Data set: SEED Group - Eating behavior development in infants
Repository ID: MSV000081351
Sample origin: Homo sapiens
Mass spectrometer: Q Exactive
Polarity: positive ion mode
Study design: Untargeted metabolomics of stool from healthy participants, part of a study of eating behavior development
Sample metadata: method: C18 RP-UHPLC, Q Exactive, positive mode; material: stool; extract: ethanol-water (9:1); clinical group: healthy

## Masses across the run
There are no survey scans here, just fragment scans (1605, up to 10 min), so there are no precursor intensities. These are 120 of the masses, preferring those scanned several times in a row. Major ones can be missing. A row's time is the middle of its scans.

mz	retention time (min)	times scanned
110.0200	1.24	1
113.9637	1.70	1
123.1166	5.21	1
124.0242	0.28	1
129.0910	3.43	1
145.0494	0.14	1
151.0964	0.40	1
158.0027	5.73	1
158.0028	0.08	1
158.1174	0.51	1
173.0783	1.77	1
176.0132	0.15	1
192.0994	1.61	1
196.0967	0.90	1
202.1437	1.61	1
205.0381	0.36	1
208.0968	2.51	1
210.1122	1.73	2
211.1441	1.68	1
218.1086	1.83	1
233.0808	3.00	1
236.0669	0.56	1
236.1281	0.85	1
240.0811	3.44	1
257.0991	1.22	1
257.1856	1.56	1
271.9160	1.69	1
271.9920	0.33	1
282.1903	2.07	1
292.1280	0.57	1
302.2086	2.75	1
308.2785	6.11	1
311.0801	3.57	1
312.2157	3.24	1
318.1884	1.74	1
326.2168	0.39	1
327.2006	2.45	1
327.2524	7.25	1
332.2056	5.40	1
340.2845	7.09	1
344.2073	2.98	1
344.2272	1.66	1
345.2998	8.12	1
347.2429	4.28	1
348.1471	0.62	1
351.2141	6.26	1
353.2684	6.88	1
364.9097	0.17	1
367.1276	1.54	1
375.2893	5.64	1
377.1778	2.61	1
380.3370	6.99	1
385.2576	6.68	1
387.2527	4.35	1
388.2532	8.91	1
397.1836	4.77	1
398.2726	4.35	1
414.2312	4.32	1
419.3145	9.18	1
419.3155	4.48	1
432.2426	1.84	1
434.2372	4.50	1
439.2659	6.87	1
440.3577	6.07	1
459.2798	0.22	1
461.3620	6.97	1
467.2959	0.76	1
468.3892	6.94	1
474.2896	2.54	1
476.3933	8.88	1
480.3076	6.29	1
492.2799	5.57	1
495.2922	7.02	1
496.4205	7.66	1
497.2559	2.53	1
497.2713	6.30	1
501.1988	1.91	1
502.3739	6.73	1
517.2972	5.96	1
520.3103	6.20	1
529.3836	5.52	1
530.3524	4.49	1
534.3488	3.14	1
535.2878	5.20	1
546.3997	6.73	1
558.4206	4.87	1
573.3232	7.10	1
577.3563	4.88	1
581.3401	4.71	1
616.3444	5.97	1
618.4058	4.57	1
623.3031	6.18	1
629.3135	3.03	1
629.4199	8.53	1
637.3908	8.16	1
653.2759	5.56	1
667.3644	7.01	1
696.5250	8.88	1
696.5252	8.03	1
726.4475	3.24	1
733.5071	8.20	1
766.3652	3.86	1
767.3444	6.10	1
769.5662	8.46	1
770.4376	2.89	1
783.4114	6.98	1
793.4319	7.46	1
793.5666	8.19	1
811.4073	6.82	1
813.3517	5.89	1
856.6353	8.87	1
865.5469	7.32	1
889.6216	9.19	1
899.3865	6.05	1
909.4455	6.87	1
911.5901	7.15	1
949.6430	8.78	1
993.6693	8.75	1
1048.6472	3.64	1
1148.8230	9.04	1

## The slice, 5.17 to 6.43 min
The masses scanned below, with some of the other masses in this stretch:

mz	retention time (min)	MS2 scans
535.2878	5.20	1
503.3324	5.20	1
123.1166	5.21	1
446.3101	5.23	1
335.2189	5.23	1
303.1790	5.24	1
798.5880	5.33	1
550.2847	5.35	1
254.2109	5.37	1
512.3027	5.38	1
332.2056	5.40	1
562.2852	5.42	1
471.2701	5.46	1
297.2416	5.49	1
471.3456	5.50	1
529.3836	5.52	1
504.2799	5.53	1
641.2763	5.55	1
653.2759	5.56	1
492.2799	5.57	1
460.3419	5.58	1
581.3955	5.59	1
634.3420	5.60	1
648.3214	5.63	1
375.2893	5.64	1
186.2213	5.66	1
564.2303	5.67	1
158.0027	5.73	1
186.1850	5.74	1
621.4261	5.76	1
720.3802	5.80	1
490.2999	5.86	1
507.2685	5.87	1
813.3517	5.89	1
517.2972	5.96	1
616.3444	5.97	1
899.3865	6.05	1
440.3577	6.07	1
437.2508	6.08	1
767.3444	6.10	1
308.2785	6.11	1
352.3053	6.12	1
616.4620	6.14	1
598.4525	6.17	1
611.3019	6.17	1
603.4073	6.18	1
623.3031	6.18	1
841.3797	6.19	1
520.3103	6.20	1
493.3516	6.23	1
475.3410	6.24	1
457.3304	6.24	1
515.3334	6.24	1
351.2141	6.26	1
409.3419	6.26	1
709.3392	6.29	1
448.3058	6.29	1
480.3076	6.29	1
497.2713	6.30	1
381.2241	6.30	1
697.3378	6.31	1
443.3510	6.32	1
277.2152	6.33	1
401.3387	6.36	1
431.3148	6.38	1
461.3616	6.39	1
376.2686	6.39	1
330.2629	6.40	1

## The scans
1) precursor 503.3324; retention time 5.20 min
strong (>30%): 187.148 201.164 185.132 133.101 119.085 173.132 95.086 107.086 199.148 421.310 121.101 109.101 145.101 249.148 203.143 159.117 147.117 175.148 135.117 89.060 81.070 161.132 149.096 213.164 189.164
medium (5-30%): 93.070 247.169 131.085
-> Ion C30H47O6+, likely [M+H]+ of C30H46O6; structure open. Likely class: Prenol lipids.
Fragment ions:
- 421.310 C29H41O2+
- 249.148 C15H21O3+
- 247.169 C16H23O2+
- 213.164 C16H21+
- 203.143 C14H19O+
- 201.164 C15H21+
- 199.148 C15H19+
- 189.164 C14H21+
- 187.148 C14H19+
- 185.132 C14H17+
- 175.148 C13H19+
- 173.132 C13H17+
- 161.132 C12H17+
- 159.117 C12H15+
- 149.096 C10H13O+
- 147.117 C11H15+
- 145.101 C11H13+
- 135.117 C10H15+
- 131.085 C10H11+
- 121.101 C9H13+
- 119.085 C9H11+
- 109.101 C8H13+
- 107.086 C8H11+
- 95.086 C7H11+
- 93.070 C7H9+
- 81.070 C6H9+

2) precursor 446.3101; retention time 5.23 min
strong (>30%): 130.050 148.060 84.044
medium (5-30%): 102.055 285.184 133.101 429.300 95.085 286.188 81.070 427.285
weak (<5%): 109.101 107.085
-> Ion C23H44NO7+, likely [M+H]+ of C23H43NO7; structure open. Likely class: Carboxylic acids and derivatives.
Candidates for C23H43NO7 [M+H]+, with the chance of each:
- CCCCCCCCC(O)C(O)CCCCCCCC(=O)NC(CCC(=O)O)C(=O)O (in silico) (0.06)
- O=C(O)CCC(NC(=O)CC(O)CCCCCCCCCCCCCCCO)C(=O)O (in silico) (0.05)
- CCCCCC(OC(=O)CCC(N)C(=O)O)C(O)CCCCCCCCCCC(=O)O (0.05)
- none of these (0.84)
Fragment ions:
- 148.060 C5H10NO4+
- 130.050 C5H8NO3+
- 109.101 C8H13+
- 107.085 C8H11+
- 102.055 C4H8NO2+
- 95.085 C7H11+
- 84.044 C4H6NO+
- 81.070 C6H9+

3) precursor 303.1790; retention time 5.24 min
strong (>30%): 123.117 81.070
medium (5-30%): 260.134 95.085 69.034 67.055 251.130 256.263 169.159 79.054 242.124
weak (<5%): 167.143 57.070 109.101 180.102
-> Ion C15H27O6+, likely [M+H]+ of C15H26O6; structure open.
Fragment ions:
- 169.159 C11H21O+
- 167.143 C11H19O+
- 123.117 C9H15+
- 109.101 C8H13+
- 95.085 C7H11+
- 81.070 C6H9+
- 79.054 C6H7+
- 69.034 C4H5O+
- 67.055 C5H7+
- 57.070 C4H9+

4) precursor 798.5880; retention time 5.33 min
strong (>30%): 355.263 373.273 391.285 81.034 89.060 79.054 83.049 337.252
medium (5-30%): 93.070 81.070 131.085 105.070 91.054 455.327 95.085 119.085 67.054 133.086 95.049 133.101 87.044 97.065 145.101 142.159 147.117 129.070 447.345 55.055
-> Composition C48H80NO8+; not identified further. This ion alone may not settle the call.
Fragment ions:
- 447.345 C28H47O4+
- 391.285 C24H39O4+
- 373.273 C24H37O3+
- 355.263 C24H35O2+
- 337.252 C24H33O+
- 147.117 C11H15+
- 145.101 C11H13+
- 142.159 C9H20N+
- 131.085 C10H11+
- 129.070 C10H9+
- 119.085 C9H11+
- 105.070 C8H9+
- 97.065 C6H9O+
- 95.085 C7H11+
- 95.049 C6H7O+
- 93.070 C7H9+
- 91.054 C7H7+
- 87.044 C4H7O2+
- 83.049 C5H7O+
- 81.070 C6H9+
- 81.034 C5H5O+
- 79.054 C6H7+
- 67.054 C5H7+
- 55.055 C4H7+

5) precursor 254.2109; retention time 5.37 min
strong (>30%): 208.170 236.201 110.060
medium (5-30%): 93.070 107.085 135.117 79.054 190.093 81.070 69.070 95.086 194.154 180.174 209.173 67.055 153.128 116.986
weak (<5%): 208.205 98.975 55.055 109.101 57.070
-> Composition C15H28NO2+; not identified further.
Fragment ions:
- 236.201 C15H26NO+ (H2O lost)
- 208.205 C14H26N+ (CH2O2 lost)
- 208.170 C13H22NO+ (C2H6O lost)
- 194.154 C12H20NO+ (C3H8O lost)
- 180.174 C12H22N+ (C3H6O2 lost)
- 153.128 C10H17O+
- 135.117 C10H15+
- 110.060 C6H8NO+
- 109.101 C8H13+
- 107.085 C8H11+
- 95.086 C7H11+
- 93.070 C7H9+
- 81.070 C6H9+
- 79.054 C6H7+
- 69.070 C5H9+
- 67.055 C5H7+
- 57.070 C4H9+
- 55.055 C4H7+

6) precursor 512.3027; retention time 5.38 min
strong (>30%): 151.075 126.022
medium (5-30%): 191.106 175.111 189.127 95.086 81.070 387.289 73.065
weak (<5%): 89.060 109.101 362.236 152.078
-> Ion C27H46NO6S+, likely [M+H]+ of C27H45NO6S; structure open.
Candidates for C27H45NO6S [M+H]+, with the chance of each:
- Cc1c(O)cc2c(c1C)OC(C)(CCCC(C)CCCC(C)CCC(=O)NCCS(=O)(=O)O)CC2 (in silico) (0.17)
- none of these (0.83)
Fragment ions:
- 387.289 C25H39O3+
- 362.236 C18H36NO4S+
- 191.106 C12H15O2+
- 189.127 C13H17O+
- 175.111 C12H15O+
- 151.075 C9H11O2+
- 126.022 C2H8NO3S+
- 109.101 C8H13+
- 95.086 C7H11+
- 81.070 C6H9+
- 73.065 C4H9O+

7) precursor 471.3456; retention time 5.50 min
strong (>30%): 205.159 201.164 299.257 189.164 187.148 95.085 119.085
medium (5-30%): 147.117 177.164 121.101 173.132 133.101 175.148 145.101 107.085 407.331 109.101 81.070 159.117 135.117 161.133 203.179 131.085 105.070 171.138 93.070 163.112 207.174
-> Composition C30H47O4+; not identified further. Likely class: Prenol lipids.
Fragment ions:
- 407.331 C29H43O+ (CH2O2 + H2O lost)
- 299.257 C18H35O3+
- 207.174 C14H23O+
- 205.159 C14H21O+
- 203.179 C15H23+
- 201.164 C15H21+
- 189.164 C14H21+
- 187.148 C14H19+
- 177.164 C13H21+
- 175.148 C13H19+
- 173.132 C13H17+
- 171.138 C10H19O2+
- 163.112 C11H15O+
- 161.133 C12H17+
- 159.117 C12H15+
- 147.117 C11H15+
- 145.101 C11H13+
- 135.117 C10H15+
- 131.085 C10H11+
- 121.101 C9H13+
- 119.085 C9H11+
- 109.101 C8H13+
- 107.085 C8H11+
- 105.070 C8H9+
- 95.085 C7H11+
- 93.070 C7H9+
- 81.070 C6H9+

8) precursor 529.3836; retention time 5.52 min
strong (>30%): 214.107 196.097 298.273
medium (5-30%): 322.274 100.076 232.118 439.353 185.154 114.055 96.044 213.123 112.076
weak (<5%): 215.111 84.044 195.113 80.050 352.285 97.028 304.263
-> Best ion formula, uncertain: C28H53N2O7+.
Fragment ions:
- 439.353 C25H47N2O4+ (C3H6O3 lost)
- 352.285 C21H38NO3+
- 322.274 C20H36NO2+
- 304.263 C20H34NO+
- 298.273 C18H36NO2+
- 232.118 C10H18NO5+
- 214.107 C10H16NO4+
- 213.123 C10H17N2O3+
- 196.097 C10H14NO3+
- 195.113 C10H15N2O2+
- 185.154 C11H21O2+
- 114.055 C5H8NO2+
- 112.076 C6H10NO+
- 100.076 C5H10NO+
- 97.028 C5H5O2+
- 96.044 C5H6NO+
- 84.044 C4H6NO+
- 80.050 C5H6N+

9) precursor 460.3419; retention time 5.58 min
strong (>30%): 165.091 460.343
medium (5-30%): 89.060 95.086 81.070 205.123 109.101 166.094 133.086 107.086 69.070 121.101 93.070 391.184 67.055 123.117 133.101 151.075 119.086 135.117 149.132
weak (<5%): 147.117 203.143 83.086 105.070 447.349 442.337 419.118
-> Composition C28H46NO4+; not identified further.
Fragment ions:
- 460.343 C28H46NO4+ precursor
- 205.123 C13H17O2+
- 203.143 C14H19O+
- 165.091 C10H13O2+
- 151.075 C9H11O2+
- 149.132 C11H17+
- 147.117 C11H15+
- 135.117 C10H15+
- 123.117 C9H15+
- 121.101 C9H13+
- 119.086 C9H11+
- 109.101 C8H13+
- 107.086 C8H11+
- 105.070 C8H9+
- 95.086 C7H11+
- 93.070 C7H9+
- 83.086 C6H11+
- 81.070 C6H9+
- 69.070 C5H9+
- 67.055 C5H7+

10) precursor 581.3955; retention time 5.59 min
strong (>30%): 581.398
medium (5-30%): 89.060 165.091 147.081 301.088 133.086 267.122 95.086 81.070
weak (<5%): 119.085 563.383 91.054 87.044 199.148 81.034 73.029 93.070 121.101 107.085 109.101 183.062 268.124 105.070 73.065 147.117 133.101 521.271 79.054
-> Low-mass fragments fit 147.117 C11H15+, 121.101 C9H13+, 119.085 C9H11+, 109.101 C8H13+, 107.085 C8H11+, 105.070 C8H9+, 95.086 C7H11+, 93.070 C7H9+, 91.054 C7H7+, 89.060 C4H9O2+, 87.044 C4H7O2+, 81.070 C6H9+, 81.034 C5H5O+, 79.054 C6H7+, 73.065 C4H9O+, 73.029 C3H5O2+. Often a marker: 91.054 (benzyl or tropylium), 89.060 (polyethylene glycol unit); isomers are possible.

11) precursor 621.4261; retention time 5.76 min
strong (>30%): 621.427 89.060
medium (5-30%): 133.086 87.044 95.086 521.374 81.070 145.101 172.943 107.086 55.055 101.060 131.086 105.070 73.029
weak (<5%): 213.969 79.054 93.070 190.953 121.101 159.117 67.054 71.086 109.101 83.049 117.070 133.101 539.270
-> Low-mass fragments fit 159.117 C12H15+, 145.101 C11H13+, 131.086 C10H11+, 121.101 C9H13+, 117.070 C9H9+, 109.101 C8H13+, 107.086 C8H11+, 105.070 C8H9+, 101.060 C5H9O2+, 95.086 C7H11+, 93.070 C7H9+, 89.060 C4H9O2+, 87.044 C4H7O2+, 83.049 C5H7O+, 81.070 C6H9+, 79.054 C6H7+, 73.029 C3H5O2+, 71.086 C5H11+, 67.054 C5H7+, 55.055 C4H7+. Often a marker: 89.060 (polyethylene glycol unit); isomers are possible.

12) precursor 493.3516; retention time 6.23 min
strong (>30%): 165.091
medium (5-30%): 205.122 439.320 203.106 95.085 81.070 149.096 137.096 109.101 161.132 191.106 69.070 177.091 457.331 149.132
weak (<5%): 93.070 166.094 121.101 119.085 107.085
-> Composition C29H49O6+; not identified further. Likely class: Prenol lipids.
Fragment ions:
- 457.331 C29H45O4+ (2 H2O lost)
- 439.320 C29H43O3+ (3 H2O lost)
- 205.122 C13H17O2+
- 203.106 C13H15O2+
- 191.106 C12H15O2+
- 177.091 C11H13O2+
- 165.091 C10H13O2+
- 161.132 C12H17+
- 149.132 C11H17+
- 149.096 C10H13O+
- 137.096 C9H13O+
- 121.101 C9H13+
- 119.085 C9H11+
- 109.101 C8H13+
- 107.085 C8H11+
- 95.085 C7H11+
- 93.070 C7H9+
- 81.070 C6H9+
- 69.070 C5H9+

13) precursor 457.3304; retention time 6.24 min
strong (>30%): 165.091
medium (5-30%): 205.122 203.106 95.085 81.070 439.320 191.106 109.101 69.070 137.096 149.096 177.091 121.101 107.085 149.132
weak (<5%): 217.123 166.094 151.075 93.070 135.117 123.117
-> Composition C29H45O4+; not identified further. Likely class: Prenol lipids.
Fragment ions:
- 439.320 C29H43O3+ (H2O lost)
- 217.123 C14H17O2+
- 205.122 C13H17O2+
- 203.106 C13H15O2+
- 191.106 C12H15O2+
- 177.091 C11H13O2+
- 165.091 C10H13O2+
- 151.075 C9H11O2+
- 149.132 C11H17+
- 149.096 C10H13O+
- 137.096 C9H13O+
- 135.117 C10H15+
- 123.117 C9H15+
- 121.101 C9H13+
- 109.101 C8H13+
- 107.085 C8H11+
- 95.085 C7H11+
- 93.070 C7H9+
- 81.070 C6H9+
- 69.070 C5H9+

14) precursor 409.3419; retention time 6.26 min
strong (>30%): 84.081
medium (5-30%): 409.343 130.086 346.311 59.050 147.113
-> Ion C24H45N2O3+, likely [M+H]+ of C24H44N2O3; structure open. Likely class: Carboxylic acids and derivatives.
Fragment ions:
- 409.343 C24H45N2O3+ precursor
- 346.311 C23H40NO+ (CH5NO2 lost)
- 147.113 C6H15N2O2+
- 130.086 C6H12NO2+
- 84.081 C5H10N+
- 59.050 C3H7O+

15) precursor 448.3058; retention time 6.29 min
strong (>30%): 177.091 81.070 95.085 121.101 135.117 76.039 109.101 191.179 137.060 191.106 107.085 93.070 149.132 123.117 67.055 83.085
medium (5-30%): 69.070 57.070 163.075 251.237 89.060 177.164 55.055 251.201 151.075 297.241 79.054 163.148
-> Ion C26H42NO5+, likely [M+H]+ of C26H41NO5; structure open.
Candidates for C26H41NO5 [M+H]+, with the chance of each:
- Cc1cc(O)cc2c1OC(C)(CCCC(C)CCCC(C)CCC(=O)NCC(=O)O)CC2 (in silico) (0.12)
- none of these (0.88)
Fragment ions:
- 297.241 C18H33O3+
- 251.237 C17H31O+
- 251.201 C16H27O2+
- 191.179 C14H23+
- 191.106 C12H15O2+
- 177.164 C13H21+
- 177.091 C11H13O2+
- 163.148 C12H19+
- 163.075 C10H11O2+
- 151.075 C9H11O2+
- 149.132 C11H17+
- 137.060 C8H9O2+
- 135.117 C10H15+
- 123.117 C9H15+
- 121.101 C9H13+
- 109.101 C8H13+
- 107.085 C8H11+
- 95.085 C7H11+
- 93.070 C7H9+
- 83.085 C6H11+
- 81.070 C6H9+
- 79.054 C6H7+
- 76.039 C2H6NO2+
- 69.070 C5H9+
- 67.055 C5H7+
- 57.070 C4H9+
- 55.055 C4H7+

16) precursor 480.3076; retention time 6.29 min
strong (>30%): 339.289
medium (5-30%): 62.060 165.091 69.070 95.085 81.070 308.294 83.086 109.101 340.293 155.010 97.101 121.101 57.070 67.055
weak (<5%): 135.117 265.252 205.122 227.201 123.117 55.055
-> Lipid: LPE 18:1 (C23H46NO7P, [M+H]+).
Fragment ions:
- 339.289 C21H39O3+
- 308.294 C20H38NO+
- 265.252 C18H33O+
- 227.201 C14H27O2+
- 205.122 C13H17O2+
- 165.091 C10H13O2+
- 155.010 C3H8O5P+
- 135.117 C10H15+
- 123.117 C9H15+
- 121.101 C9H13+
- 109.101 C8H13+
- 97.101 C7H13+
- 95.085 C7H11+
- 83.086 C6H11+
- 81.070 C6H9+
- 69.070 C5H9+
- 67.055 C5H7+
- 62.060 C2H8NO+
- 57.070 C4H9+
- 55.055 C4H7+

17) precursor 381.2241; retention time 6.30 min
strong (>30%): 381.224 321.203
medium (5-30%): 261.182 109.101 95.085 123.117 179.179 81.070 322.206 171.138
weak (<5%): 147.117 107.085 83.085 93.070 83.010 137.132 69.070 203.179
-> Ion C19H34NaO6+, likely [M+Na]+ of C19H34O6; structure open.
Fragment ions:
- 381.224 C19H34NaO6+ precursor
- 321.203 C17H30NaO4+ (C2H4O2 lost)
- 261.182 C15H26NaO2+
- 203.179 C15H23+
- 179.179 C13H23+
- 171.138 C10H19O2+
- 147.117 C11H15+
- 137.132 C10H17+
- 123.117 C9H15+
- 109.101 C8H13+
- 107.085 C8H11+
- 95.085 C7H11+
- 93.070 C7H9+
- 83.085 C6H11+
- 83.010 C2H4NaO2+
- 81.070 C6H9+
- 69.070 C5H9+

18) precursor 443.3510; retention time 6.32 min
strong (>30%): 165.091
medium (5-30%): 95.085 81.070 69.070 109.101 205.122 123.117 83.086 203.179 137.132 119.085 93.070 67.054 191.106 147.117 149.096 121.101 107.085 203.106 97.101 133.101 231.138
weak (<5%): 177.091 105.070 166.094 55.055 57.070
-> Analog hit: ergocalciferol | C=C1CCC(O)CC1=CC=C1CCCC2(C)C1CCC2C(C)C=CC(C)C(C)C | [M+H]+ | delta +46.0055 | +CH2O2. Likely C29H46O3, observed as [M+H]+. The link is tentative.
Fragment ions:
- 231.138 C15H19O2+
- 205.122 C13H17O2+
- 203.106 C13H15O2+
- 191.106 C12H15O2+
- 177.091 C11H13O2+
- 165.091 C10H13O2+
- 147.117 C11H15+
- 123.117 C9H15+
- 121.101 C9H13+
- 119.085 C9H11+
- 109.101 C8H13+
- 107.085 C8H11+
- 105.070 C8H9+
- 97.101 C7H13+
- 95.085 C7H11+
- 93.070 C7H9+
- 83.086 C6H11+
- 81.070 C6H9+
- 69.070 C5H9+
- 67.054 C5H7+
- 57.070 C4H9+
- 55.055 C4H7+

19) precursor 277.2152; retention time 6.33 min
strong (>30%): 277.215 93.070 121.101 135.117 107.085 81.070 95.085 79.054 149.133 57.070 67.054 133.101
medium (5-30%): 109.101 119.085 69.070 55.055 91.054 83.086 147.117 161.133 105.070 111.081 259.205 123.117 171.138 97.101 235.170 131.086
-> FA 18:3;O, C18H30O3, [M+H-H2O]+ (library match). Class: fatty acid.
Fragment ions:
- 277.215 C18H29O2+ precursor
- 259.205 C18H27O+ (H2O lost)
- 235.170 C15H23O2+ (C3H6 lost)
- 161.133 C12H17+
- 149.133 C11H17+
- 147.117 C11H15+
- 135.117 C10H15+
- 131.086 C10H11+
- 123.117 C9H15+
- 121.101 C9H13+
- 119.085 C9H11+
- 111.081 C7H11O+
- 109.101 C8H13+
- 107.085 C8H11+
- 105.070 C8H9+
- 97.101 C7H13+
- 95.085 C7H11+
- 93.070 C7H9+
- 91.054 C7H7+
- 83.086 C6H11+
- 81.070 C6H9+
- 79.054 C6H7+
- 69.070 C5H9+
- 67.054 C5H7+
- 57.070 C4H9+
- 55.055 C4H7+

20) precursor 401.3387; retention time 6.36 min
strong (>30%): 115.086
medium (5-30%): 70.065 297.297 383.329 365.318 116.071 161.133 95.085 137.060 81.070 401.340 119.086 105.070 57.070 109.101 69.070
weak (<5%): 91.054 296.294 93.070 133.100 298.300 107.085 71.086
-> The ion is best explained as C22H45N2O4+.
Fragment ions:
- 401.340 C22H45N2O4+ precursor
- 383.329 C22H43N2O3+ (H2O lost)
- 365.318 C22H41N2O2+ (2 H2O lost)
- 296.294 C19H38NO+
- 161.133 C12H17+
- 137.060 C8H9O2+
- 119.086 C9H11+
- 116.071 C5H10NO2+
- 115.086 C5H11N2O+
- 109.101 C8H13+
- 107.085 C8H11+
- 105.070 C8H9+
- 95.085 C7H11+
- 93.070 C7H9+
- 91.054 C7H7+
- 81.070 C6H9+
- 71.086 C5H11+
- 70.065 C4H8N+
- 69.070 C5H9+
- 57.070 C4H9+

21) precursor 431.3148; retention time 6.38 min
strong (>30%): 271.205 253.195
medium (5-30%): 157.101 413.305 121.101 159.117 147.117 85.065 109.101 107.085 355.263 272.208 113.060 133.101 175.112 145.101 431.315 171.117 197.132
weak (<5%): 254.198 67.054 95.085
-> Composition C27H43O4+; not identified further. Likely class: Steroids and steroid derivatives.
Fragment ions:
- 431.315 C27H43O4+ precursor
- 413.305 C27H41O3+ (H2O lost)
- 355.263 C24H35O2+ (C3H8O2 lost)
- 271.205 C19H27O+
- 253.195 C19H25+
- 197.132 C15H17+
- 175.112 C12H15O+
- 171.117 C13H15+
- 159.117 C12H15+
- 157.101 C12H13+
- 147.117 C11H15+
- 145.101 C11H13+
- 121.101 C9H13+
- 113.060 C6H9O2+
- 109.101 C8H13+
- 107.085 C8H11+
- 95.085 C7H11+
- 85.065 C5H9O+
- 67.054 C5H7+

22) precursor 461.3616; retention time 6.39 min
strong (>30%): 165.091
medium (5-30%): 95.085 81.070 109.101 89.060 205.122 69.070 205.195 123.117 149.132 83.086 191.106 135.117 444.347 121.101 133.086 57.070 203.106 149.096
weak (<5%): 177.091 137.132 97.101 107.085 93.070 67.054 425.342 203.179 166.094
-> [M+H]+ of C29H48O4; a weak lead is 13'-carboxy-alpha-tocopherol, Cc1c(C)c2c(c(C)c1O)CCC(C)(CCCC(C)CCCC(C)CCCC(C)C(=O)O)O2 or something close to it. Likely class: Prenol lipids.
Candidates for C29H48O4 [M+H]+, with the chance of each:
- 13'-carboxy-alpha-tocopherol, Cc1c(C)c2c(c(C)c1O)CCC(C)(CCCC(C)CCCC(C)CCCC(C)C(=O)O)O2 (0.32)
- none of these (0.68)
Fragment ions:
- 425.342 C29H45O2+ (2 H2O lost)
- 205.195 C15H25+
- 205.122 C13H17O2+
- 203.179 C15H23+
- 203.106 C13H15O2+
- 191.106 C12H15O2+
- 177.091 C11H13O2+
- 165.091 C10H13O2+
- 149.132 C11H17+
- 149.096 C10H13O+
- 137.132 C10H17+
- 135.117 C10H15+
- 123.117 C9H15+
- 121.101 C9H13+
- 109.101 C8H13+
- 107.085 C8H11+
- 97.101 C7H13+
- 95.085 C7H11+
- 93.070 C7H9+
- 83.086 C6H11+
- 81.070 C6H9+
- 69.070 C5H9+
- 67.054 C5H7+
- 57.070 C4H9+

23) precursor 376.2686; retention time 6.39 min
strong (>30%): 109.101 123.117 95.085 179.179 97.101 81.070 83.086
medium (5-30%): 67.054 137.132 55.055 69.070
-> Ion C19H38NO6+, likely [M+NH4]+ of C19H34O6; structure open.
Candidates for C19H34O6 [M+NH4]+, with the chance of each:
- (8,10-diacetyloxy-5,7,9-trimethyldecyl) acetate, CC(=O)OCCCCC(C)CC(C)C(OC(C)=O)C(C)COC(C)=O (0.08)
- 2,2-bis(acetyloxymethyl)undecyl acetate, CCCCCCCCCC(COC(C)=O)(COC(C)=O)COC(C)=O (0.06)
- CCCCCCCCCCC(OC(C)=O)C(COC(C)=O)OC(C)=O (in silico) (0.03)
- none of these (0.83)
Fragment ions:
- 179.179 C13H23+
- 137.132 C10H17+
- 123.117 C9H15+
- 109.101 C8H13+
- 97.101 C7H13+
- 95.085 C7H11+
- 83.086 C6H11+
- 81.070 C6H9+
- 69.070 C5H9+
- 67.054 C5H7+
- 55.055 C4H7+

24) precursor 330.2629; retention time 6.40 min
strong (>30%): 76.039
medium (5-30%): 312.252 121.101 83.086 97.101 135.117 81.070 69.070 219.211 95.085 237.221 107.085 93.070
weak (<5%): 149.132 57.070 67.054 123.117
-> Putatively 3-hydroxyhexadecanoyl glycine (C18H35NO4, [M+H]+): CCCCCCCCCCCCCC(O)CC(=O)NCC(=O)O Chain, branch and double-bond positions are not determined. Class: Organic acids and derivatives > Carboxylic acids and derivatives.
Fragment ions:
- 312.252 C18H34NO3+ (H2O lost)
- 237.221 C16H29O+ (C2H7NO3 lost)
- 219.211 C16H27+
- 149.132 C11H17+
- 135.117 C10H15+
- 123.117 C9H15+
- 121.101 C9H13+
- 107.085 C8H11+
- 97.101 C7H13+
- 95.085 C7H11+
- 93.070 C7H9+
- 83.086 C6H11+
- 81.070 C6H9+
- 76.039 C2H6NO2+
- 69.070 C5H9+
- 67.054 C5H7+
- 57.070 C4H9+

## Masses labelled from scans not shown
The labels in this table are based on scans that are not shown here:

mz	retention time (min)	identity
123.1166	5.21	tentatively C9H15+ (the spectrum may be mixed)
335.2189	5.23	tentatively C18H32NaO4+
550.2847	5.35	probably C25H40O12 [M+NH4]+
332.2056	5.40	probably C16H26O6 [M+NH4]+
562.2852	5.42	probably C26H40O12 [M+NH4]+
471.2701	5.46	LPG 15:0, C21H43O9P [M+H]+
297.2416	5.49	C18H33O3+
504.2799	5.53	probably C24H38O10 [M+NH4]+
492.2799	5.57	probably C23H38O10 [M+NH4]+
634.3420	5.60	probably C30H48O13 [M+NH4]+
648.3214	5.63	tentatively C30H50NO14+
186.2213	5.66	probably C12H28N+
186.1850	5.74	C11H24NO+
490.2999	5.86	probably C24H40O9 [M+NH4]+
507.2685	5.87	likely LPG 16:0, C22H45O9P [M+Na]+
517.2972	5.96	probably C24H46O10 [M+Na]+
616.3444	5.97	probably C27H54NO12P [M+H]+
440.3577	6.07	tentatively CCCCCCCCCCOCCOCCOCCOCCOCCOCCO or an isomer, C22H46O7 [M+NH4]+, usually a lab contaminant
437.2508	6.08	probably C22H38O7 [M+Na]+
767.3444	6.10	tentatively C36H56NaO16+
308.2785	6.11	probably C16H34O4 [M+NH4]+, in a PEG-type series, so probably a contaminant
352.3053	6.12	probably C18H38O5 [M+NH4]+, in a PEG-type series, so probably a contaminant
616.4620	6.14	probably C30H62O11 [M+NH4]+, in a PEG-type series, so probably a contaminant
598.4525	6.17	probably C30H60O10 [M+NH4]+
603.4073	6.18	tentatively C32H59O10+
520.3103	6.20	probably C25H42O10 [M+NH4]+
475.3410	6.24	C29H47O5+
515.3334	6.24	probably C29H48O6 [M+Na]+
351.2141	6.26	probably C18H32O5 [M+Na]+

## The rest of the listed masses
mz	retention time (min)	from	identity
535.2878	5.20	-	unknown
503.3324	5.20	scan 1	probably C30H46O6 [M+H]+
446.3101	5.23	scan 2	probably C23H43NO7 [M+H]+
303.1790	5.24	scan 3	probably C15H26O6 [M+H]+
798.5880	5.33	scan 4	probably C48H80NO8+
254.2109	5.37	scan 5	C15H28NO2+
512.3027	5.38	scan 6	probably C27H45NO6S [M+H]+
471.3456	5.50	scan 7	C30H47O4+
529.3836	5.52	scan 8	tentatively C28H53N2O7+
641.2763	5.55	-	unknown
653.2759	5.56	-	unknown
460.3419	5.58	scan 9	C28H46NO4+
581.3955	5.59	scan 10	unknown
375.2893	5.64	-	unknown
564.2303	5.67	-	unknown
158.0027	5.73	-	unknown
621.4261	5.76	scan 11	unknown
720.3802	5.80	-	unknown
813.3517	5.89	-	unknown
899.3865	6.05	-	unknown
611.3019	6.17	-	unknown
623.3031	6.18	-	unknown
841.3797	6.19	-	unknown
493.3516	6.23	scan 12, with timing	probably [M+H]+ of the molecule that gives 515.3334 (C29H48O6)
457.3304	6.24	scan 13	C29H45O4+
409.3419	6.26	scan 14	probably C24H44N2O3 [M+H]+
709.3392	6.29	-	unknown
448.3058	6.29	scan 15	probably C26H41NO5 [M+H]+
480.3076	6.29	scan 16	LPE 18:1, C23H46NO7P [M+H]+
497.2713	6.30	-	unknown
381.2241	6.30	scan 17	probably C19H34O6 [M+Na]+
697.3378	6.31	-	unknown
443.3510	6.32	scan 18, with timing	probably [M+H-H2O]+ of the molecule that gives 461.3616 (tentatively 13'-carboxy-alpha-tocopherol or an isomer)
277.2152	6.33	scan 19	putatively FA 18:3;O, C18H30O3 [M+H-H2O]+
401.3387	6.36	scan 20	C22H45N2O4+
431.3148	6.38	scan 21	C27H43O4+
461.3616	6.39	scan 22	tentatively 13'-carboxy-alpha-tocopherol or an isomer, C29H48O4 [M+H]+
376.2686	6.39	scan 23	probably C19H34O6 [M+NH4]+
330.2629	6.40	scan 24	putatively 3-hydroxyhexadecanoyl glycine or an isomer, C18H35NO4 [M+H]+

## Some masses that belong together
- At 6.24 min, 2 masses probably come from one molecule, C29H48O6: 515.3334 [M+Na]+ and 493.3516 [M+H]+.
- At 6.39 min, 2 masses probably come from one molecule, tentatively 13'-carboxy-alpha-tocopherol or an isomer (C29H48O4): 461.3616 [M+H]+ and 443.3510 [M+H-H2O]+.